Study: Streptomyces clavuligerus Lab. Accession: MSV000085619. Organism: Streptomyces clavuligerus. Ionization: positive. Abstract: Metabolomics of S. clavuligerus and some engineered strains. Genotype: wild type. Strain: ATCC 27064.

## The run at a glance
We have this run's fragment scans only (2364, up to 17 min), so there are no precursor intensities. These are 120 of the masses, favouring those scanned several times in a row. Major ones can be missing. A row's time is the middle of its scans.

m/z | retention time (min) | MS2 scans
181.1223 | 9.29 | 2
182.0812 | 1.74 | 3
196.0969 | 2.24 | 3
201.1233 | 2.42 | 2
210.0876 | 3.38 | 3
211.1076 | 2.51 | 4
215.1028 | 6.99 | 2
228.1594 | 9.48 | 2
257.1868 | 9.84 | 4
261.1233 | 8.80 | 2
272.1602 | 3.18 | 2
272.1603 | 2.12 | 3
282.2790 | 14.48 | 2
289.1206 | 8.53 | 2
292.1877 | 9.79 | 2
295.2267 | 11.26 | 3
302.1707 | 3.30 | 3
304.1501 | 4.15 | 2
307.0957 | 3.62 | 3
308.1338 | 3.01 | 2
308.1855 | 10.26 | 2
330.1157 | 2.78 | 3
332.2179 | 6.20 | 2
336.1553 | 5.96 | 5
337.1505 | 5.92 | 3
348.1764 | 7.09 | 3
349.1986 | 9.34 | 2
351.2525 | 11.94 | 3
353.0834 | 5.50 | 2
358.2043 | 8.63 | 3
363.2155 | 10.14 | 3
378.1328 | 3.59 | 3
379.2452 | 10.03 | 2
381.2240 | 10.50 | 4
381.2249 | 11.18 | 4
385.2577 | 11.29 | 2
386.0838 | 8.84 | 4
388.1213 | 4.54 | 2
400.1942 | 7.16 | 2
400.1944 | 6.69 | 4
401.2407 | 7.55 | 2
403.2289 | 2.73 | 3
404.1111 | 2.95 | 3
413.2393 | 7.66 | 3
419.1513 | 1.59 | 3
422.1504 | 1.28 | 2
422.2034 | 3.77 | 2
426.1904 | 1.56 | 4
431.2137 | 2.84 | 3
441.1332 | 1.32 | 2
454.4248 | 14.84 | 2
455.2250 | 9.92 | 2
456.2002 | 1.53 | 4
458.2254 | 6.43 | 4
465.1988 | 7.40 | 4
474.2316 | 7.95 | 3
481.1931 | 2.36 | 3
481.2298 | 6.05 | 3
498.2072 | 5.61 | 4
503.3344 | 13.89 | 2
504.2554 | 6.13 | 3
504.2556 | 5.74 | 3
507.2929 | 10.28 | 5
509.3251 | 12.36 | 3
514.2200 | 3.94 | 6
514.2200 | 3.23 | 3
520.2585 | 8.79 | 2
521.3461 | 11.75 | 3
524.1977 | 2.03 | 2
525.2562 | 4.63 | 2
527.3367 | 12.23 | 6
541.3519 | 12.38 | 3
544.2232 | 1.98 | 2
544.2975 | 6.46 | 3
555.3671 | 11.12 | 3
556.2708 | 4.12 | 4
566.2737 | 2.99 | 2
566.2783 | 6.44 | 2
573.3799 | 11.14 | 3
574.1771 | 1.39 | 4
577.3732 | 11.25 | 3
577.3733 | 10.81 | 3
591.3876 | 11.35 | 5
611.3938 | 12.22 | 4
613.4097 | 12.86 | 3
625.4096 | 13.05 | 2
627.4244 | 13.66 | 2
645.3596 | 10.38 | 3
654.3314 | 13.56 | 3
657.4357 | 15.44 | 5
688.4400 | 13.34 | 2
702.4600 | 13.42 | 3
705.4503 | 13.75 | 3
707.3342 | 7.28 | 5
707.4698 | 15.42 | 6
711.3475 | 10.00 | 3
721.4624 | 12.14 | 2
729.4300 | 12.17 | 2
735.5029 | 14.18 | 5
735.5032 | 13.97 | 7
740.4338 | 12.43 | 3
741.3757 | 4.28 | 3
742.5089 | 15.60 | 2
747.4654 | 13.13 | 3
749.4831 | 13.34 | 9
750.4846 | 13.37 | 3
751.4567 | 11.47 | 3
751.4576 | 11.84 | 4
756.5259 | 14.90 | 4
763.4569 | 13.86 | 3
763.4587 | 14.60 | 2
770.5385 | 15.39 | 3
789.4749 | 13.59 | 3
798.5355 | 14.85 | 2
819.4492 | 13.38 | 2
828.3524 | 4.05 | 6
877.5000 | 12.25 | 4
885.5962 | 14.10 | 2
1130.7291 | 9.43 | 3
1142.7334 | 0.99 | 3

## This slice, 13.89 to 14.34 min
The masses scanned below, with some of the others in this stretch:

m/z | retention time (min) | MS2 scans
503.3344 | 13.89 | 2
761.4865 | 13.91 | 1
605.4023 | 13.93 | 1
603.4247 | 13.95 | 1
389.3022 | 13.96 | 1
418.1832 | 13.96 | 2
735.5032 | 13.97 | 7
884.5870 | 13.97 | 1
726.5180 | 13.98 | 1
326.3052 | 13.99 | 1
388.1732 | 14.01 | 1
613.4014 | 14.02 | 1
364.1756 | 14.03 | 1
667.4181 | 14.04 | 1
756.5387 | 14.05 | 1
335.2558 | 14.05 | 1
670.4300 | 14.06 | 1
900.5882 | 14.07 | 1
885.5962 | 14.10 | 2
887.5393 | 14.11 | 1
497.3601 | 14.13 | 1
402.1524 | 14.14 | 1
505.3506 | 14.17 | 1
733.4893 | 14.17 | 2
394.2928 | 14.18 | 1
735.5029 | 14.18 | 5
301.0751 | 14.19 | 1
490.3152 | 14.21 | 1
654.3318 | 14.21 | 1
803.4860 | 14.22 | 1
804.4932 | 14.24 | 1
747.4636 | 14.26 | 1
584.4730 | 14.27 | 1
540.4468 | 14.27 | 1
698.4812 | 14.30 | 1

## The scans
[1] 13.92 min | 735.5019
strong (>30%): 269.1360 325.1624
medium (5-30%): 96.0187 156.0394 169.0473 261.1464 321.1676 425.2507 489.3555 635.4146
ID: Formula candidates: C40H72NaO10+ 0.12. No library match.

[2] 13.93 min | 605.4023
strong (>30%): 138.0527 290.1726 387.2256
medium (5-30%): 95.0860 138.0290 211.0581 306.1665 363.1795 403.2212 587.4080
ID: Low-mass fragments fit 95.0860 C7H11+. No confident formula. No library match.

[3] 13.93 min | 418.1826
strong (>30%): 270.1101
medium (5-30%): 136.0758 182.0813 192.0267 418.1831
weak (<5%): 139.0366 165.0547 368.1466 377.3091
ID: Likely formula C20H29NO7 ([M+Na]+, ion C20H29NNaO7+). Estimated probability 0.89.
Peaks: 418.1831 = precursor | 270.1101 = C14H17NNaO3+ | 192.0267 = C7H7NNaO4+ | 182.0813 = C9H12NO3+ | 136.0758 = C8H10NO+

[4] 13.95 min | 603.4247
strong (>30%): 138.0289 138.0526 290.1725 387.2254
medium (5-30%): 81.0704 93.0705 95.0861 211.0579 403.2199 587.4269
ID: Low-mass fragments fit 95.0861 C7H11+, 81.0704 C6H9+. No confident formula. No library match.

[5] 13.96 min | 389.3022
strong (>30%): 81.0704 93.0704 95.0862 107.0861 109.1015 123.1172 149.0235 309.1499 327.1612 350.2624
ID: Low-mass fragments fit 123.1172 C9H15+, 109.1015 C8H13+, 107.0861 C8H11+, 93.0704 C7H9+, 81.0704 C6H9+. No confident formula. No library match.

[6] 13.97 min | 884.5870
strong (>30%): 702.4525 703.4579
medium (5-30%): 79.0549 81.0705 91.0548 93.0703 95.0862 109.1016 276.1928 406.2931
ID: Low-mass fragments fit 109.1016 C8H13+, 93.0703 C7H9+, 91.0548 C7H7+. No confident formula. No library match.

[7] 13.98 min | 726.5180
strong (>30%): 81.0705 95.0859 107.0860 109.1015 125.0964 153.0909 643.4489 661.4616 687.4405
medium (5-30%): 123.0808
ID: Low-mass fragments fit 125.0964 C8H13O+, 123.0808 C8H11O+, 109.1015 C8H13+, 107.0860 C8H11+, 95.0859 C7H11+. No confident formula. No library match.

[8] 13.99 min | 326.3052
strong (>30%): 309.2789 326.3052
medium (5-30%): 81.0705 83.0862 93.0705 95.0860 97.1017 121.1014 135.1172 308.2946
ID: Tentatively the lipid NAE 18:1 (C20H39NO2, [M+H]+). Estimated probability 0.53.
Peaks: 326.3052 = precursor | 309.2789 = C20H37O2+ | 308.2946 = C20H38NO+ | 135.1172 = C10H15+ | 121.1014 = C9H13+ | 97.1017 = C7H13+ | 95.0860 = C7H11+ | 93.0705 = C7H9+ | 83.0862 = C6H11+ | 81.0705 = C6H9+

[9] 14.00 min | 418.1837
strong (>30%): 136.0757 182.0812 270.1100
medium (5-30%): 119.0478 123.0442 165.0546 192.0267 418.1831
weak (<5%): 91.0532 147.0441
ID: Low-mass fragments fit 136.0757 C8H10NO+, 123.0442 C7H7O2+. Often a marker: 136.0757 (tyrosine immonium); isomers are possible. Formula candidates: C20H29NNaO7+ 0.26. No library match.

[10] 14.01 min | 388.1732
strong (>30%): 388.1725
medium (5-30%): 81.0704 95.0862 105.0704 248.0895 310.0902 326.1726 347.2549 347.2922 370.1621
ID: Neutral losses: H2O to 370.1621. Low-mass fragments fit 105.0704 C8H9+, 81.0704 C6H9+. No confident formula. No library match.

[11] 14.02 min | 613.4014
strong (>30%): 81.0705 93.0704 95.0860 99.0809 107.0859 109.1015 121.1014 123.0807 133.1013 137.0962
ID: Low-mass fragments fit 137.0962 C9H13O+, 133.1013 C10H13+, 123.0807 C8H11O+, 121.1014 C9H13+, 109.1015 C8H13+, 107.0859 C8H11+, 99.0809 C6H11O+, 95.0860 C7H11+, 93.0704 C7H9+. No confident formula. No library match.

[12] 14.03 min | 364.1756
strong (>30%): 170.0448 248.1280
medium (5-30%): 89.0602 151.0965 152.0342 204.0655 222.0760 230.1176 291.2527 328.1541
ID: Likely formula C19H25NO6 ([M+H]+, ion C19H26NO6+). Estimated probability 0.94.
Peaks: 328.1541 = C19H22NO4+ | 248.1280 = C14H18NO3+ | 230.1176 = C14H16NO2+ | 222.0760 = C11H12NO4+ | 204.0655 = C11H10NO3+ | 170.0448 = C7H8NO4+ | 152.0342 = C7H6NO3+ | 151.0965 = C6H15O4+ | 89.0602 = C4H9O2+

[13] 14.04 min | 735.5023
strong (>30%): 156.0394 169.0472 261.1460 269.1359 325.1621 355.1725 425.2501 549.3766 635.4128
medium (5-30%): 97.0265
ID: No confident formula. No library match.

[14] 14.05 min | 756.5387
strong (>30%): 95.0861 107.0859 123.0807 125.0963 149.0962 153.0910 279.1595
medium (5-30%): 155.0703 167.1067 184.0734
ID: Low-mass fragments fit 155.0703 C8H11O3+, 149.0962 C10H13O+, 125.0963 C8H13O+, 123.0807 C8H11O+, 107.0859 C8H11+, 95.0861 C7H11+. Formula candidates: C38H79NO11P+ 0.22. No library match.

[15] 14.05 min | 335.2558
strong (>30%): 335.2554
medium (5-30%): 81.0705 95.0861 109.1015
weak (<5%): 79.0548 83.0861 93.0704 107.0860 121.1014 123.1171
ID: Tentative composition C19H36NaO3+. Another ion of the same compound would help confirm this. Estimated probability 0.88.
Peaks: 335.2554 = precursor | 123.1171 = C9H15+ | 121.1014 = C9H13+ | 109.1015 = C8H13+ | 107.0860 = C8H11+ | 95.0861 = C7H11+ | 93.0704 = C7H9+ | 83.0861 = C6H11+ | 81.0705 = C6H9+ | 79.0548 = C6H7+

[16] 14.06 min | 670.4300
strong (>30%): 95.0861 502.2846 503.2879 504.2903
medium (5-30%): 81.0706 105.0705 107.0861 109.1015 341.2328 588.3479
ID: Low-mass fragments fit 109.1015 C8H13+, 95.0861 C7H11+. No confident formula. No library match.

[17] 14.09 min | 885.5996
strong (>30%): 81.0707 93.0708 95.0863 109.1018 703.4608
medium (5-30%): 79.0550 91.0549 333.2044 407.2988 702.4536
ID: No confident formula. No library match.

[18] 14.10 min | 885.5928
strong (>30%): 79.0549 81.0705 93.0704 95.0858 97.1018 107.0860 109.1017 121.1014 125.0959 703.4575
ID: Low-mass fragments fit 125.0959 C8H13O+, 121.1014 C9H13+, 109.1017 C8H13+, 107.0860 C8H11+, 95.0858 C7H11+, 93.0704 C7H9+. No confident formula. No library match.

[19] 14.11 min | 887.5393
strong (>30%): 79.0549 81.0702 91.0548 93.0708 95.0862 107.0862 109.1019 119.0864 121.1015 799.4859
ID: Low-mass fragments fit 121.1015 C9H13+, 81.0702 C6H9+. No confident formula. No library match.

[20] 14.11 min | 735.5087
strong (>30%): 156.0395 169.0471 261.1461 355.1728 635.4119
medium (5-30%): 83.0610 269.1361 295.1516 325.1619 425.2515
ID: No confident formula. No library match.

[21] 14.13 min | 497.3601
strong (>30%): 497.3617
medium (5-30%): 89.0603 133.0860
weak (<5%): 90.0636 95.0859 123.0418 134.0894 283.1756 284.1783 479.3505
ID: Tentative composition C30H50NaO4+. Estimated probability 0.53.
Peaks: 497.3617 = precursor | 479.3505 = C30H48NaO3+ | 123.0418 = C5H8NaO2+ | 95.0859 = C7H11+

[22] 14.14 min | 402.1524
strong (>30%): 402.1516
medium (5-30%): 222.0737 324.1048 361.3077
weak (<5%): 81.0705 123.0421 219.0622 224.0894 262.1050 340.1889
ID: Tentative composition C19H25NNaO7+. Estimated probability 0.61.
Peaks: 402.1516 = precursor | 324.1048 = C13H19NNaO7+ | 262.1050 = C12H17NNaO4+ | 224.0894 = C9H15NNaO4+ | 222.0737 = C9H13NNaO4+ | 219.0622 = C10H12NaO4+ | 123.0421 = C5H8NaO2+ | 81.0705 = C6H9+

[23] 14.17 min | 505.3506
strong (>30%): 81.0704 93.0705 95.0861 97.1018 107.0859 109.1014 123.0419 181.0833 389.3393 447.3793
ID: Low-mass fragments fit 109.1014 C8H13+, 107.0859 C8H11+, 95.0861 C7H11+, 81.0704 C6H9+. No confident formula. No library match.

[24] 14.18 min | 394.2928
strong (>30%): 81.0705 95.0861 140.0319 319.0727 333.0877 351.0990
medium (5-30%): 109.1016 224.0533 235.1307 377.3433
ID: Low-mass fragments fit 109.1016 C8H13+, 95.0861 C7H11+. No confident formula. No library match.

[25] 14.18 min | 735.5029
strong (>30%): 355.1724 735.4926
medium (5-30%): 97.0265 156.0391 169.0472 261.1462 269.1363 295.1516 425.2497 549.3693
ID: No confident formula. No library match.

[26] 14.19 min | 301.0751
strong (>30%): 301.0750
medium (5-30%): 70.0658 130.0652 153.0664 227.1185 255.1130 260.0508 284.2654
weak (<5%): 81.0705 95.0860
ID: Low-mass fragments fit 130.0652 C9H8N+, 95.0860 C7H11+. Often a marker: 130.0652 (indole methylene); isomers are possible. No confident formula. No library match.

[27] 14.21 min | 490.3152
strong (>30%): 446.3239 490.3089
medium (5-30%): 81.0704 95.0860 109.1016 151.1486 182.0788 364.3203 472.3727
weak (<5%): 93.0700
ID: Low-mass fragments fit 151.1486 C11H19+, 109.1016 C8H13+, 95.0860 C7H11+, 81.0704 C6H9+. No confident formula. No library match.

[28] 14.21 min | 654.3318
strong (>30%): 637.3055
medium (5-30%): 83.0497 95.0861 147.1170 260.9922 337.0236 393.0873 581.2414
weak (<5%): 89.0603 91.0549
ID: Tentatively CC(C)(C)c1ccc(OP2(=O)OCC3(CO2)COP(=O)(Oc2ccc(C(C)(C)C)cc2C(C)(C)C)OC3)c(C(C)(C)C)c1 (C33H50O8P2, [M+NH4]+). This scan alone may not settle the call. Estimated probability 0.57.
Peaks: 637.3055 = C33H51O8P2+ | 393.0873 = C15H23O8P2+ | 337.0236 = C11H15O8P2+ | 260.9922 = C5H11O8P2+ | 147.1170 = C11H15+ | 95.0861 = C7H11+ | 91.0549 = C7H7+ | 83.0497 = C5H7O+
Possible structures for C33H50O8P2 [M+NH4]+ (probability): 57% CC(C)(C)c1ccc(OP2(=O)OCC3(CO2)COP(=O)(Oc2ccc(C(C)(C)C)cc2C(C)(C)C)OC3)c(C(C)(C)C)c1 | 43% none of these

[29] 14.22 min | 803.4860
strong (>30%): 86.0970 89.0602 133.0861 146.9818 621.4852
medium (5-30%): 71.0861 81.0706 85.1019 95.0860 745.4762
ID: Low-mass fragments fit 133.0861 C6H13O3+, 95.0860 C7H11+, 89.0602 C4H9O2+, 86.0970 C5H12N+. Often a marker: 133.0861 (polyethylene glycol unit), 89.0602 (polyethylene glycol unit), 86.0970 (leucine or isoleucine immonium); isomers are possible. No confident formula. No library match.

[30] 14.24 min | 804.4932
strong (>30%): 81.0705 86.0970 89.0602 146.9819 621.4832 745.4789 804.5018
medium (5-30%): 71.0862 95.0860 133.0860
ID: Low-mass fragments fit 133.0860 C6H13O3+, 95.0860 C7H11+, 89.0602 C4H9O2+, 86.0970 C5H12N+. Often a marker: 133.0860 (polyethylene glycol unit), 89.0602 (polyethylene glycol unit), 86.0970 (leucine or isoleucine immonium); isomers are possible. No confident formula. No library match.

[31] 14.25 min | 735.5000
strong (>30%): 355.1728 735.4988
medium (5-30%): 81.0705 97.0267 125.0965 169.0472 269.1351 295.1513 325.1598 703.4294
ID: Low-mass fragments fit 125.0965 C8H13O+. No confident formula. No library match.

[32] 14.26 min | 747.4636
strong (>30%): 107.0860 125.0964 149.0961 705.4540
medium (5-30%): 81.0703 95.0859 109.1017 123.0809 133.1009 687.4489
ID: Neutral losses: C2H2O to 705.4540. Low-mass fragments fit 149.0961 C10H13O+, 133.1009 C10H13+, 125.0964 C8H13O+, 123.0809 C8H11O+, 109.1017 C8H13+, 107.0860 C8H11+, 95.0859 C7H11+, 81.0703 C6H9+. Formula candidates: C37H67N2O13+ 0.28; C40H68NaO11+ 0.09. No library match.

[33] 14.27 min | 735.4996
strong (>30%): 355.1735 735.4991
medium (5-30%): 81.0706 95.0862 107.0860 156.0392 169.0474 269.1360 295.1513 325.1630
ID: Low-mass fragments fit 107.0860 C8H11+. No confident formula. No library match.

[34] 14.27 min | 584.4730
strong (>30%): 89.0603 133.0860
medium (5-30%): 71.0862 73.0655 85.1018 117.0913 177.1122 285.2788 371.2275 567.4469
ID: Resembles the [M+NH4]+ spectrum of Polidocanol (CCCCCCCCCCCCOCCOCCOCCOCCOCCOCCOCCOCCOCCO, m/z 600.4681); the precursor differs by -O. So [M+NH4]+ of C30H62O9. Most simply one oxygen fewer (a deoxy form), position undetermined. The scaffold is a hypothesis.
Peaks: 567.4469 = C30H63O9+ | 371.2275 = C16H35O9+ | 285.2788 = C18H37O2+ | 177.1122 = C8H17O4+ | 133.0860 = C6H13O3+ | 117.0913 = C6H13O2+ | 89.0603 = C4H9O2+ | 85.1018 = C6H13+ | 73.0655 = C4H9O+ | 71.0862 = C5H11+

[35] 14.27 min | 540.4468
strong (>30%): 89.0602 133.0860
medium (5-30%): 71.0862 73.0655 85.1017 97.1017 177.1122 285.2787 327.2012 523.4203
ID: Tentatively CCCCCCCCCCCCCCOCCOCCOCCOCCOCCOCCOCCO or a related isomer (C28H58O8, [M+NH4]+). Estimated probability 0.53. Likely class: Organooxygen compounds.
Peaks: 523.4203 = C28H59O8+ | 327.2012 = C14H31O8+ | 285.2787 = C18H37O2+ | 97.1017 = C7H13+ | 85.1017 = C6H13+ | 73.0655 = C4H9O+ | 71.0862 = C5H11+

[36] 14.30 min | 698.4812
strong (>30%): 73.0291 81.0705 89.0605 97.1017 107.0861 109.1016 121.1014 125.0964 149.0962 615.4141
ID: Tentative composition C38H68NO10+. Estimated probability 0.77.
Peaks: 615.4141 = C36H57NO7+• | 149.0962 = C10H13O+ | 125.0964 = C8H13O+ | 121.1014 = C9H13+ | 109.1016 = C8H13+ | 107.0861 = C8H11+ | 97.1017 = C7H13+ | 81.0705 = C6H9+ | 73.0291 = C3H5O2+

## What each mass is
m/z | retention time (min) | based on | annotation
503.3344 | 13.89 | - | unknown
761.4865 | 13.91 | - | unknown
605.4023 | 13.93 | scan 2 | unknown
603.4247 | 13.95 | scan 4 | unknown
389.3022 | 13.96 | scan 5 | unknown
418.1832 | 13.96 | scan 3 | probably C20H29NO7 [M+Na]+
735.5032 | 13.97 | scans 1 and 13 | unknown
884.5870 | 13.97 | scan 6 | unknown
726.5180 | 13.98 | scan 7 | unknown
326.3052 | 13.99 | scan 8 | tentatively NAE 18:1, C20H39NO2 [M+H]+
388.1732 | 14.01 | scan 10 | unknown
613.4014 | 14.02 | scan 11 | unknown
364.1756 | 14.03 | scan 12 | probably C19H25NO6 [M+H]+
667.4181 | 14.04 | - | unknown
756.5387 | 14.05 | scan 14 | unknown
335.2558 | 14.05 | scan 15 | tentatively C19H36NaO3+
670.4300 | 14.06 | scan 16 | unknown
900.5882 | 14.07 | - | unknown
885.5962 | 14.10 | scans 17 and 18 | unknown
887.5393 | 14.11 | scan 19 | unknown
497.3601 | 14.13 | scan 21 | tentatively C30H50NaO4+
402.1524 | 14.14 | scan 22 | tentatively C19H25NNaO7+
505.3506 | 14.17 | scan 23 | unknown
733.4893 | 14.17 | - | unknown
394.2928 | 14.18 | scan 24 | unknown
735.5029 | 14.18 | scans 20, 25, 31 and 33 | unknown
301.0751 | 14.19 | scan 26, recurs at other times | unknown (perhaps background, or a peak's tail)
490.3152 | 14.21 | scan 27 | unknown
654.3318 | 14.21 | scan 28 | tentatively CC(C)(C)c1ccc(OP2(=O)OCC3(CO2)COP(=O)(Oc2ccc(C(C)(C)C)cc2C(C)(C)C)OC3)c(C(C)(C)C)c1, C33H50O8P2 [M+NH4]+, usually a lab contaminant
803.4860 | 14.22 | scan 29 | unknown
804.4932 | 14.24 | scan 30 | unknown
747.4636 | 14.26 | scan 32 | unknown
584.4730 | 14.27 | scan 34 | probably C30H62O9 [M+NH4]+
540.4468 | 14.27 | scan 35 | tentatively CCCCCCCCCCCCCCOCCOCCOCCOCCOCCOCCOCCO or an isomer, C28H58O8 [M+NH4]+, usually a lab contaminant
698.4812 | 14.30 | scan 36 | tentatively C38H68NO10+